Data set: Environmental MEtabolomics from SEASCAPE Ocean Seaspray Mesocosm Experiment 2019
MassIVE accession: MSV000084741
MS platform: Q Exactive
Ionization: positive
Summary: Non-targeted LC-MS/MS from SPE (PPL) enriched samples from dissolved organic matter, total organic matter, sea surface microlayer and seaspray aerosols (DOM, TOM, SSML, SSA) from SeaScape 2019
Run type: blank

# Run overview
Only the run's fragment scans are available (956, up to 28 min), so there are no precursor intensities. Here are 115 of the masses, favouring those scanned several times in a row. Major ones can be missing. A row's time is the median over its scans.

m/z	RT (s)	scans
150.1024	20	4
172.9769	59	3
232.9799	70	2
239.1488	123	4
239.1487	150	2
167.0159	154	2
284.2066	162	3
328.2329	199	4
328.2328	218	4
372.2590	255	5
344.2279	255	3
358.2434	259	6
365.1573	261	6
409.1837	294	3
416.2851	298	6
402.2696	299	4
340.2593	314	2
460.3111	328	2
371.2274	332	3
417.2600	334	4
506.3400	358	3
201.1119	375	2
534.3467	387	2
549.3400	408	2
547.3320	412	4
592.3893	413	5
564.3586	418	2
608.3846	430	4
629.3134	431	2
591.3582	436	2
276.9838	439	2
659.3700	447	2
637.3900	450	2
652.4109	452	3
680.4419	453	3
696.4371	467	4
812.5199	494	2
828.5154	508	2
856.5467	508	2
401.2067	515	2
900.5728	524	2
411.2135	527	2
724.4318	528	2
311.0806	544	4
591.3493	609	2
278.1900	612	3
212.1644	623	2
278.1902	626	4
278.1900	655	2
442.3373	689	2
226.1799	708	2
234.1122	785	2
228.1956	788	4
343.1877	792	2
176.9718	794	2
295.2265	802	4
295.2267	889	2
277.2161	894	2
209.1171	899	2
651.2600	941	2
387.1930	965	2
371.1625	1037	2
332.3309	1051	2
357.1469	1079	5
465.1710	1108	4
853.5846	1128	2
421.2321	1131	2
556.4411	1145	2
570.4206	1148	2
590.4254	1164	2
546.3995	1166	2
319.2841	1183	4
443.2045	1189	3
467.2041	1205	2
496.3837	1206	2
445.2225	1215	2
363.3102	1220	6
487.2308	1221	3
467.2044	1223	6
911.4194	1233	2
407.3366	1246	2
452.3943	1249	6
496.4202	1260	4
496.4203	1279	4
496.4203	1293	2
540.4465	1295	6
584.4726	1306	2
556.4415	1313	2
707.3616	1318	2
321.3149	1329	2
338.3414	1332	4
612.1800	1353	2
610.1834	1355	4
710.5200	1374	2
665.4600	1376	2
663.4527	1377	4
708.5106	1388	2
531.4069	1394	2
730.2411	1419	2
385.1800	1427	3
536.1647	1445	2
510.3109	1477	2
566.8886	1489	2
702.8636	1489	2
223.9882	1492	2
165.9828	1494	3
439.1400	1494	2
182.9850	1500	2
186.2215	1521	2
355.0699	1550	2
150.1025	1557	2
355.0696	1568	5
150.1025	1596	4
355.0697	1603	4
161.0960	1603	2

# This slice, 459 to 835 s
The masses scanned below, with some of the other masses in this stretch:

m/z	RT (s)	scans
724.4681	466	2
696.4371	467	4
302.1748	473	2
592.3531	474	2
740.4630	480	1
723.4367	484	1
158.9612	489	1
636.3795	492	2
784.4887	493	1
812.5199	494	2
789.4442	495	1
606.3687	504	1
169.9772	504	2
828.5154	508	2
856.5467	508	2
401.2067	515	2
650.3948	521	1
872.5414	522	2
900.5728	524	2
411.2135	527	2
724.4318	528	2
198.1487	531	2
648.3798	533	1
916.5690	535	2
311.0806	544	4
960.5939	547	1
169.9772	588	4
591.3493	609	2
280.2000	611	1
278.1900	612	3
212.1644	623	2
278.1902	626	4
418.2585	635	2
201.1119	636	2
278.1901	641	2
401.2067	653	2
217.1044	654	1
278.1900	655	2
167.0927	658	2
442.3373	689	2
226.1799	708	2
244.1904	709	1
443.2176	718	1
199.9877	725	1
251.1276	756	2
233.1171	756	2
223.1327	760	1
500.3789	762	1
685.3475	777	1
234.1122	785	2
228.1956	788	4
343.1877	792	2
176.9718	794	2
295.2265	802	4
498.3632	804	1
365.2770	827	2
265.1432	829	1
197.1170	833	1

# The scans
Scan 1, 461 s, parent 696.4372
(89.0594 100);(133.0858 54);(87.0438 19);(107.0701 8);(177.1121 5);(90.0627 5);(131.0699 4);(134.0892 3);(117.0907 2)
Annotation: Likely HO-PEG15-OH, OCCOCCOCCOCCOCCOCCOCCOCCOCCOCCOCCOCCOCCOCCOCCO (C30H62O16, [M+NH4]+). (p = 0.89). Class: Organooxygen compounds.
Structure candidates for C30H62O16 [M+NH4]+, most likely first:
  HO-PEG15-OH, OCCOCCOCCOCCOCCOCCOCCOCCOCCOCCOCCOCCOCCOCCOCCO: 89%
  not listed: 11%
Fragment ions:
  m/z 87.0438 C4H7O2+
  m/z 89.0594 C4H9O2+
  m/z 107.0701 C4H11O3+
  m/z 133.0858 C6H13O3+
  m/z 177.1121 C8H17O4+

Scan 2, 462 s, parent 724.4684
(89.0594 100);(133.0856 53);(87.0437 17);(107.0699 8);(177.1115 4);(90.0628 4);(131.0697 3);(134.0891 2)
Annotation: Ion formula probably C32H70NO16+. (p = 0.59).
Structure candidates for C32H66O16 [M+NH4]+, most likely first:
  OCCOCCOCCOCCOCCOCCOCCOCCCCOCCOCCOCCOCCOCCOCCOCCO (in silico): 11%
  CCOCCOCCOCCOCCOCCOCCOCCOCCOCCOCCOCCOCCOCCOCCOCCO: 4%
  not listed: 85%
Fragment ions:
  m/z 87.0437 C4H7O2+
  m/z 89.0594 C4H9O2+
  m/z 107.0699 C4H11O3+
  m/z 133.0856 C6H13O3+
  m/z 177.1115 C8H17O4+

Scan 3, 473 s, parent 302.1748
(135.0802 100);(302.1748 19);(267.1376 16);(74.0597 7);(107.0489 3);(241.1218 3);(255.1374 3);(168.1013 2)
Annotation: The ion is C18H24NO3+. (p = 1.00). Class: Benzene and substituted derivatives.
Fragment ions:
  m/z 74.0597 C3H8NO+
  m/z 135.0802 C9H11O+
  m/z 267.1376 C18H19O2+ (loss of H2O + NH3)
  m/z 302.1748 C18H24NO3+ precursor

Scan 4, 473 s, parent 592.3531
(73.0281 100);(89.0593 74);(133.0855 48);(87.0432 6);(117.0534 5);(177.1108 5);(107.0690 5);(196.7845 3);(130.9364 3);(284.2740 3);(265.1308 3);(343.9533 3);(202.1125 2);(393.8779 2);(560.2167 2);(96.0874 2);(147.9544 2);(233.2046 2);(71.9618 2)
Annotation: Likely formula C25H50O14 ([M+NH4]+, ion C25H54NO14+). (p = 0.97). Class: Carboxylic acids and derivatives.
Structure candidates for C25H50O14 [M+NH4]+, most likely first:
  O=COCCOCCOCCOCCOCCOCCOCCOCCOCCOCCOCCOCCO (in silico): 19%
  COC(=O)COCCOCCOCCOCCOCCOCCOCCOCCOCCOCCOCCO: 5%
  O=C(O)CCOCCOCCOCCOCCOCCOCCOCCOCCOCCOCCOCCO: 4%
  not listed: 72%
Fragment ions:
  m/z 73.0281 C3H5O2+
  m/z 87.0432 C4H7O2+
  m/z 89.0593 C4H9O2+
  m/z 107.0690 C4H11O3+
  m/z 117.0534 C5H9O3+
  m/z 133.0855 C6H13O3+
  m/z 177.1108 C8H17O4+

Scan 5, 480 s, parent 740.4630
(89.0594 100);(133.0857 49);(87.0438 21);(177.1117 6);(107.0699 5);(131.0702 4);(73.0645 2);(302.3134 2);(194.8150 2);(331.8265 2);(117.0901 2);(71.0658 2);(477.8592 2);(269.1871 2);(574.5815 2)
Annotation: Likely HO-PEG16-OH, OCCOCCOCCOCCOCCOCCOCCOCCOCCOCCOCCOCCOCCOCCOCCOCCO (C32H66O17, [M+NH4]+). (p = 0.83). Class: Organooxygen compounds.
Structure candidates for C32H66O17 [M+NH4]+, most likely first:
  HO-PEG16-OH, OCCOCCOCCOCCOCCOCCOCCOCCOCCOCCOCCOCCOCCOCCOCCOCCO: 83%
  not listed: 17%
Fragment ions:
  m/z 87.0438 C4H7O2+
  m/z 89.0594 C4H9O2+
  m/z 107.0699 C4H11O3+
  m/z 133.0857 C6H13O3+
  m/z 177.1117 C8H17O4+

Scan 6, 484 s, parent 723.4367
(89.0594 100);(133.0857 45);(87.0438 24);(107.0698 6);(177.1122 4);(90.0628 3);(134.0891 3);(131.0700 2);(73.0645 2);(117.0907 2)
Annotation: Comes out with scan 5, and the two masses fit one molecule, C32H66O17, as [M+NH4]+ there and [M+H]+ here. HO-PEG16-OH, OCCOCCOCCOCCOCCOCCOCCOCCOCCOCCOCCOCCOCCOCCOCCOCCO; C32H66O17, [M+H]+. No standard was run. (p = 0.95). Class: Organooxygen compounds.
Structure candidates for C32H66O17 [M+H]+, most likely first:
  HO-PEG16-OH, OCCOCCOCCOCCOCCOCCOCCOCCOCCOCCOCCOCCOCCOCCOCCOCCO: 95%
  not listed: 5%
Fragment ions:
  m/z 87.0438 C4H7O2+
  m/z 89.0594 C4H9O2+
  m/z 107.0698 C4H11O3+
  m/z 133.0857 C6H13O3+

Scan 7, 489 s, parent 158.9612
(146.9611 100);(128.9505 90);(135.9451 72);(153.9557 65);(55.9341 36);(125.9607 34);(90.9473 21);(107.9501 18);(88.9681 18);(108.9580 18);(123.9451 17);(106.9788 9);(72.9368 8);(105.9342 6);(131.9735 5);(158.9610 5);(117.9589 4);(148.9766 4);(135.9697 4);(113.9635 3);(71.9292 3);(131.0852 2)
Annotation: Reads as inorganic or metal-containing ion. (p = 0.80)

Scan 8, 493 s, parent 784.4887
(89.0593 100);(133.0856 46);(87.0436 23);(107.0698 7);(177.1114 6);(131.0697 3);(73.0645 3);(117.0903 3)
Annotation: Likely HO-PEG17-OH, OCCOCCOCCOCCOCCOCCOCCOCCOCCOCCOCCOCCOCCOCCOCCOCCOCCO (C34H70O18, [M+NH4]+). (p = 0.87). Class: Organooxygen compounds.
Structure candidates for C34H70O18 [M+NH4]+, most likely first:
  HO-PEG17-OH, OCCOCCOCCOCCOCCOCCOCCOCCOCCOCCOCCOCCOCCOCCOCCOCCOCCO: 87%
  not listed: 13%
Fragment ions:
  m/z 87.0436 C4H7O2+
  m/z 89.0593 C4H9O2+
  m/z 107.0698 C4H11O3+
  m/z 133.0856 C6H13O3+
  m/z 177.1114 C8H17O4+

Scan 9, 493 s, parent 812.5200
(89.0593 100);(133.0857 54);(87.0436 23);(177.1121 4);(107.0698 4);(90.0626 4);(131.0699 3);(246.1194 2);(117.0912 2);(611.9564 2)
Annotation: Likely formula C36H74O18 ([M+NH4]+, ion C36H78NO18+). (p = 0.88). Class: Organooxygen compounds.
Fragment ions:
  m/z 87.0436 C4H7O2+
  m/z 89.0593 C4H9O2+
  m/z 107.0698 C4H11O3+
  m/z 133.0857 C6H13O3+
  m/z 177.1121 C8H17O4+

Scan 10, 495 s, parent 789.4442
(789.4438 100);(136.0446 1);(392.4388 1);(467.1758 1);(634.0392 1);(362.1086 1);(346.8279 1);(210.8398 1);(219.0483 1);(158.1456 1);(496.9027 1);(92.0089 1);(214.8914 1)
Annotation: Elutes with scan 8, and together they fit one molecule, C34H70O18, as [M+NH4]+ there and [M+Na]+ here. So this ion is probably C34H70NaO18+.

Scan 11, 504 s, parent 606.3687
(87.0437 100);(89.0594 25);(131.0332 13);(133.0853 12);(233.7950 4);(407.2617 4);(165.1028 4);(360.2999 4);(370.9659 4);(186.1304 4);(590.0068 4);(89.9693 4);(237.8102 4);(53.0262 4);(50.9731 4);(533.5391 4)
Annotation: Likely formula C26H52O14 ([M+NH4]+, ion C26H56NO14+). (p = 0.95). Class: Carboxylic acids and derivatives.
Structure candidates for C26H52O14 [M+NH4]+, most likely first:
  CC(=O)OCCOCCOCCOCCOCCOCCOCCOCCOCCOCCOCCOCCO (in silico): 23%
  not listed: 77%
Fragment ions:
  m/z 87.0437 C4H7O2+
  m/z 89.0594 C4H9O2+
  m/z 131.0332 C5H7O4+
  m/z 133.0853 C6H13O3+

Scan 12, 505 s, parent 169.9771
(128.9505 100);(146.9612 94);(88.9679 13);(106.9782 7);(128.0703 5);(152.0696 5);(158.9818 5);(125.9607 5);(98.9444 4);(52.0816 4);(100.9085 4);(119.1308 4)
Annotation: Reads as inorganic or metal-containing ion. (p = 0.80)

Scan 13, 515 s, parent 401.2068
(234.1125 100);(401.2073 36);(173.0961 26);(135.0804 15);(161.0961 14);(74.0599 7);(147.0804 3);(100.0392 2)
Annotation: Likely formula C22H28N2O5 ([M+H]+, ion C22H29N2O5+). (p = 0.88).
Structure candidates for C22H28N2O5 [M+H]+, most likely first:
  CC(Cc1ccc(OCC2CNC(=O)O2)cc1)NCC(O)COc1ccccc1 (in silico): 20%
  not listed: 80%
Fragment ions:
  m/z 74.0599 C3H8NO+
  m/z 135.0804 C9H11O+
  m/z 161.0961 C11H13O+
  m/z 173.0961 C12H13O+
  m/z 234.1125 C13H16NO3+
  m/z 401.2073 C22H29N2O5+ precursor

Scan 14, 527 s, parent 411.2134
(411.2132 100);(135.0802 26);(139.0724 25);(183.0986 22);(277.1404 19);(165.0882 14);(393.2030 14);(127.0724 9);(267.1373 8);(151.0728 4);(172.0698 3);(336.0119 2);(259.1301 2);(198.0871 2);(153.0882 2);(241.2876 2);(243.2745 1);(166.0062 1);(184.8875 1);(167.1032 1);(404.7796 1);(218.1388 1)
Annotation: Likely formula C21H26N6O3 ([M+H]+, ion C21H27N6O3+). (p = 0.91). Class: Benzene and substituted derivatives.
Structure candidates for C21H26N6O3 [M+H]+, most likely first:
  CC(C)(c1ccc(O)cc1)c1ccc(OCC(O)CNc2nc(N)nc(N)n2)cc1 (in silico): 21%
  not listed: 79%
Fragment ions:
  m/z 135.0802 C9H11O+
  m/z 165.0882 C6H9N6+
  m/z 167.1032 C6H11N6+
  m/z 183.0986 C6H11N6O+
  m/z 198.0871 C8H12N3O3+
  m/z 218.1388 C11H16N5+
  m/z 259.1301 C12H15N6O+
  m/z 277.1404 C12H17N6O2+
  m/z 393.2030 C21H25N6O2+ (loss of H2O)
  m/z 411.2132 C21H27N6O3+ precursor

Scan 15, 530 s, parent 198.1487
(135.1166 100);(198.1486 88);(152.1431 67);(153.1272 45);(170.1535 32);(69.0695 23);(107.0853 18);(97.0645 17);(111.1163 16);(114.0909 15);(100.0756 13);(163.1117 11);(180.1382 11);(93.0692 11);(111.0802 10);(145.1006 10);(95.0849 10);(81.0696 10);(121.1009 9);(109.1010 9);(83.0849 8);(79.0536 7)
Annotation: The ion is C11H20NO2+. (p = 1.00).
Fragment ions:
  m/z 69.0695 C5H9+
  m/z 79.0536 C6H7+
  m/z 81.0696 C6H9+
  m/z 83.0849 C6H11+
  m/z 93.0692 C7H9+
  m/z 95.0849 C7H11+
  m/z 97.0645 C6H9O+
  m/z 100.0756 C5H10NO+ (loss of C6H10O)
  m/z 107.0853 C8H11+ (loss of C3H9NO2)
  m/z 109.1010 C8H13+ (loss of C3H7NO2)
  m/z 111.0802 C7H11O+ (loss of C4H9NO)
  m/z 111.1163 C8H15+ (loss of C3H5NO2)
  m/z 114.0909 C6H12NO+ (loss of C5H8O)
  m/z 121.1009 C9H13+ (loss of C2H7NO2)
  m/z 135.1166 C10H15+ (loss of CH5NO2)
  m/z 145.1006 C11H13+ (loss of 2 H2O + NH3)
  m/z 152.1431 C10H18N+ (loss of CH2O2)
  m/z 153.1272 C10H17O+ (loss of CH3NO)
  m/z 163.1117 C11H15O+ (loss of H2O + NH3)
  m/z 170.1535 C10H20NO+ (loss of CO)
  m/z 180.1382 C11H18NO+ (loss of H2O)
  m/z 198.1486 C11H20NO2+ precursor

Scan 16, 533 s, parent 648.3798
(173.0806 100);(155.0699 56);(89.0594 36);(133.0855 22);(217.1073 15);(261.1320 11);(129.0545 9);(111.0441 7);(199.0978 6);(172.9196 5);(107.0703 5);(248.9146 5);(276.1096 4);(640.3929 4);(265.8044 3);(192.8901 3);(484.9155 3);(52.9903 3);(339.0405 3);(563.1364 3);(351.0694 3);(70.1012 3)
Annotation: [M+NH4]+ of C28H54O15; a weak lead is O=C(O)CCCCC(=O)OCCOCCOCCOCCOCCOCCOCCOCCOCCOCCOCCO or something close to it. (p = 0.52).
Structure candidates for C28H54O15 [M+NH4]+, most likely first:
  O=C(O)CCCCC(=O)OCCOCCOCCOCCOCCOCCOCCOCCOCCOCCOCCO: 43%
  not listed: 57%
Fragment ions:
  m/z 89.0594 C4H9O2+
  m/z 107.0703 C4H11O3+
  m/z 111.0441 C6H7O2+
  m/z 129.0545 C6H9O3+
  m/z 133.0855 C6H13O3+
  m/z 155.0699 C8H11O3+
  m/z 173.0806 C8H13O4+
  m/z 217.1073 C10H17O5+
  m/z 261.1320 C12H21O6+

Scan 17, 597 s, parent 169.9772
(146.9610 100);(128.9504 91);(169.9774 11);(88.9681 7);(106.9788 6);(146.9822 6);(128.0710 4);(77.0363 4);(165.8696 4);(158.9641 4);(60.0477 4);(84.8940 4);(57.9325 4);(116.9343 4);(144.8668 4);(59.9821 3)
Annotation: Reads as inorganic or metal-containing ion. (p = 0.80)

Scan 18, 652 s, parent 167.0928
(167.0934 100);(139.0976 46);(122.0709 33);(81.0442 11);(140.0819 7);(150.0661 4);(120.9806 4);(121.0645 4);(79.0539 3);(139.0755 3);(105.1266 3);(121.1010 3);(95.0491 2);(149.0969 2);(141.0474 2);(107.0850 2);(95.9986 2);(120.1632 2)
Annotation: Likely formula C7H10N4O ([M+H]+, ion C7H11N4O+). (p = 0.87). Class: Diazines.
Structure candidates for C7H10N4O [M+H]+, most likely first:
  4-amino-5-formamidomethyl-2-methylpyrimidine, Cc1ncc(CNC=O)c(N)n1: 37%
  not listed: 63%
Fragment ions:
  m/z 81.0442 C4H5N2+ (loss of C3H6N2O)
  m/z 122.0709 C6H8N3+ (loss of CH3NO)
  m/z 139.0976 C6H11N4+ (loss of CO)
  m/z 140.0819 C6H10N3O+ (loss of HCN)
  m/z 150.0661 C7H8N3O+ (loss of NH3)
  m/z 167.0934 C7H11N4O+ precursor

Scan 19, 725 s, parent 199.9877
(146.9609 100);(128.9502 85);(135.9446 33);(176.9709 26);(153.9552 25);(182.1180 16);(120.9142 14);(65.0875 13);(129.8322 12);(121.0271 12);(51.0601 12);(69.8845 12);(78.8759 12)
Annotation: Reads as inorganic or metal-containing ion. (p = 0.65)

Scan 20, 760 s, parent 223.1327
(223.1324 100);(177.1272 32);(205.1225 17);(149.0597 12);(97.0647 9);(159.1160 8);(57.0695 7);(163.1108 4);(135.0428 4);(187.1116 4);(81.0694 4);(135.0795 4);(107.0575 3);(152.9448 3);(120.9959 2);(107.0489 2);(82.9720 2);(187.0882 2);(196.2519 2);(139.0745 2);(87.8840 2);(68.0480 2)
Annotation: Likely formula C13H18O3 ([M+H]+, ion C13H19O3+). (p = 0.85).
Fragment ions:
  m/z 57.0695 C4H9+
  m/z 81.0694 C6H9+
  m/z 97.0647 C6H9O+
  m/z 107.0489 C7H7O+
  m/z 135.0428 C8H7O2+ (loss of C5H12O)
  m/z 135.0795 C9H11O+ (loss of C4H8O2)
  m/z 139.0745 C8H11O2+ (loss of C5H8O)
  m/z 149.0597 C9H9O2+ (loss of C4H10O)
  m/z 159.1160 C12H15+ (loss of CH2O2 + H2O)
  m/z 163.1108 C11H15O+ (loss of C2H4O2)
  m/z 177.1272 C12H17O+ (loss of CH2O2)
  m/z 187.1116 C13H15O+ (loss of 2 H2O)
  m/z 205.1225 C13H17O2+ (loss of H2O)
  m/z 223.1324 C13H19O3+ precursor

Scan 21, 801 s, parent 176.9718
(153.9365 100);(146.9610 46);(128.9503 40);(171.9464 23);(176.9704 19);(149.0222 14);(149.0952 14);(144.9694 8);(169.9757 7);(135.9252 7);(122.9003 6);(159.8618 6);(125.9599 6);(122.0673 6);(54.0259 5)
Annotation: Reads as inorganic or metal-containing ion. (p = 0.80)

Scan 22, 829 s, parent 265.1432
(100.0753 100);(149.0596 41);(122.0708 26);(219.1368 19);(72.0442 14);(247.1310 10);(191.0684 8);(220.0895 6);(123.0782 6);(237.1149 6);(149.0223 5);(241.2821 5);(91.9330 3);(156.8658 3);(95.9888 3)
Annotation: Ion formula probably C15H21O4+. Another ion of the same compound would help confirm this. Much of the strong signal is not assigned to this ion.

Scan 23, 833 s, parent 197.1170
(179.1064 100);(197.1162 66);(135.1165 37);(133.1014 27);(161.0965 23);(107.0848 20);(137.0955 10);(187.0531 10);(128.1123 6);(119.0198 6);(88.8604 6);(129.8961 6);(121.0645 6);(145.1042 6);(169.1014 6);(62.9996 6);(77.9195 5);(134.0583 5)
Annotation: [M+H]+ of C11H16O3; a weak lead is Loliolide, CC1(C)CC(O)CC2(C)OC(=O)C=C12 or something close to it. (p = 0.53).
Structure candidates for C11H16O3 [M+H]+, most likely first:
  Loliolide, CC1(C)CC(O)CC2(C)OC(=O)C=C12: 40%
  not listed: 60%
Fragment ions:
  m/z 107.0848 C8H11+ (loss of C3H6O3)
  m/z 121.0645 C8H9O+ (loss of C3H8O2)
  m/z 133.1014 C10H13+ (loss of CH2O2 + H2O)
  m/z 135.1165 C10H15+ (loss of CH2O3)
  m/z 137.0955 C9H13O+ (loss of C2H4O2)
  m/z 161.0965 C11H13O+ (loss of 2 H2O)
  m/z 179.1064 C11H15O2+ (loss of H2O)
  m/z 197.1162 C11H17O3+ precursor

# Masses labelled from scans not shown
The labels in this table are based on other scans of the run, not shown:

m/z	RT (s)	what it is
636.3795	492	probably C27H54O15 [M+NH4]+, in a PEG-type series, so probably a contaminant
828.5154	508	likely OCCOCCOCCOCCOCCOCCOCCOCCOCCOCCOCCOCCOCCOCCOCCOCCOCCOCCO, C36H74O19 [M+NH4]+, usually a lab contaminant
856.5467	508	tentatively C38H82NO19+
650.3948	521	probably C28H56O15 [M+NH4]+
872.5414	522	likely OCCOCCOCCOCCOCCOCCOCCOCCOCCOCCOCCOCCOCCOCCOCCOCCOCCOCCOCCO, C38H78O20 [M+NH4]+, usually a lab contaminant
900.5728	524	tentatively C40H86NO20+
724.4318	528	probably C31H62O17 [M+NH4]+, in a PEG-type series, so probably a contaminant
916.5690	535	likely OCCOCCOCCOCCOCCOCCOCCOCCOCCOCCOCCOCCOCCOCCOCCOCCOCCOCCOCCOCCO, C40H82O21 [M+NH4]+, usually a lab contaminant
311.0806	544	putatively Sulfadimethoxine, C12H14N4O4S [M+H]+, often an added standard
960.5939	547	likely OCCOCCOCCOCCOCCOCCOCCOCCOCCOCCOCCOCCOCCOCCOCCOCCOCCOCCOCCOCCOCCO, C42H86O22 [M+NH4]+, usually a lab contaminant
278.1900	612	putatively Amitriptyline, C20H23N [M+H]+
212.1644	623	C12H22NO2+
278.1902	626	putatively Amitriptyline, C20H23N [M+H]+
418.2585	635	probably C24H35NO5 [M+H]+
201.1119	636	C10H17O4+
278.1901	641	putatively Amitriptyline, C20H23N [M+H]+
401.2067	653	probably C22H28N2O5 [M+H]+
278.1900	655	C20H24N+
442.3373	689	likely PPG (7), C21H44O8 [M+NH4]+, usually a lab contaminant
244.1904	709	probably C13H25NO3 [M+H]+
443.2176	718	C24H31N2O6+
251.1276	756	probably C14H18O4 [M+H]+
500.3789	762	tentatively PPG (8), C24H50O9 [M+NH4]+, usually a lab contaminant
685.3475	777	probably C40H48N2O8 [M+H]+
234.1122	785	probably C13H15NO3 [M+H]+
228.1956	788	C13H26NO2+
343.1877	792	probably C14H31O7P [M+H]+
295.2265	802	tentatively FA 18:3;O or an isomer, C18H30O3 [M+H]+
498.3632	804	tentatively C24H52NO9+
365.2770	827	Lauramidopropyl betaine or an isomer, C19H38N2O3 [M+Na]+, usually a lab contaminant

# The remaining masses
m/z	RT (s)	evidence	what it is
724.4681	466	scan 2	tentatively C32H70NO16+, in a PEG-type series, so probably a contaminant
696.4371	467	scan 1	likely HO-PEG15-OH, C30H62O16 [M+NH4]+, usually a lab contaminant
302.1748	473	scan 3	C18H24NO3+
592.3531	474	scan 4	probably C25H50O14 [M+NH4]+, in a PEG-type series, so probably a contaminant
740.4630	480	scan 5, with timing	probably [M+NH4]+ of the molecule that gives 723.4367 (HO-PEG16-OH), usually a lab contaminant
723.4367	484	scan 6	HO-PEG16-OH, C32H66O17 [M+H]+, usually a lab contaminant
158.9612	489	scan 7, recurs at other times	probably an inorganic or metal-containing ion (perhaps background, or a peak's tail)
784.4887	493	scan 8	likely HO-PEG17-OH, C34H70O18 [M+NH4]+, usually a lab contaminant
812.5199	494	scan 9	probably C36H74O18 [M+NH4]+
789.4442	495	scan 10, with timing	probably [M+Na]+ of the molecule that gives 784.4887 (likely HO-PEG17-OH), usually a lab contaminant
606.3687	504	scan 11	probably C26H52O14 [M+NH4]+
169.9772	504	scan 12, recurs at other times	probably an inorganic or metal-containing ion (perhaps background, or a peak's tail)
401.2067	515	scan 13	probably C22H28N2O5 [M+H]+
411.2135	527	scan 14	probably C21H26N6O3 [M+H]+
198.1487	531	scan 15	C11H20NO2+
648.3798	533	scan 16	tentatively O=C(O)CCCCC(=O)OCCOCCOCCOCCOCCOCCOCCOCCOCCOCCOCCO or an isomer, C28H54O15 [M+NH4]+, usually a lab contaminant
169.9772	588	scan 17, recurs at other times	probably an inorganic or metal-containing ion (perhaps background, or a peak's tail)
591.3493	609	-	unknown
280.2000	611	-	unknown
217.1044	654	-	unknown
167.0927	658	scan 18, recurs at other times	probably C7H10N4O [M+H]+ (perhaps background, or a peak's tail)
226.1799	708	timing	probably [M+H-H2O]+ of the molecule that gives 244.1904 (C13H25NO3)
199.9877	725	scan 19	probably an inorganic or metal-containing ion
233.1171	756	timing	probably [M+H-H2O]+ of the molecule that gives 251.1276 (C14H18O4)
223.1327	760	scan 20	probably C13H18O3 [M+H]+
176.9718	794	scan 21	probably an inorganic or metal-containing ion
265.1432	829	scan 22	tentatively C15H21O4+ (the spectrum may be mixed)
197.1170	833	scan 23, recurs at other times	tentatively Loliolide or an isomer, C11H16O3 [M+H]+ (perhaps background, or a peak's tail)

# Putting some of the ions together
- At 484 s, 2 masses probably come from one molecule, HO-PEG16-OH (C32H66O17), usually a lab contaminant: 723.4367 [M+H]+ and 740.4630 [M+NH4]+.
- At 493 s, 2 masses probably come from one molecule, likely HO-PEG17-OH (C34H70O18), usually a lab contaminant: 784.4887 [M+NH4]+ and 789.4442 [M+Na]+.
- At 709 s, 2 masses probably come from one molecule, C13H25NO3: 244.1904 [M+H]+ and 226.1799 [M+H-H2O]+.
- At 756 s, 2 masses probably come from one molecule, C14H18O4: 251.1276 [M+H]+ and 233.1171 [M+H-H2O]+.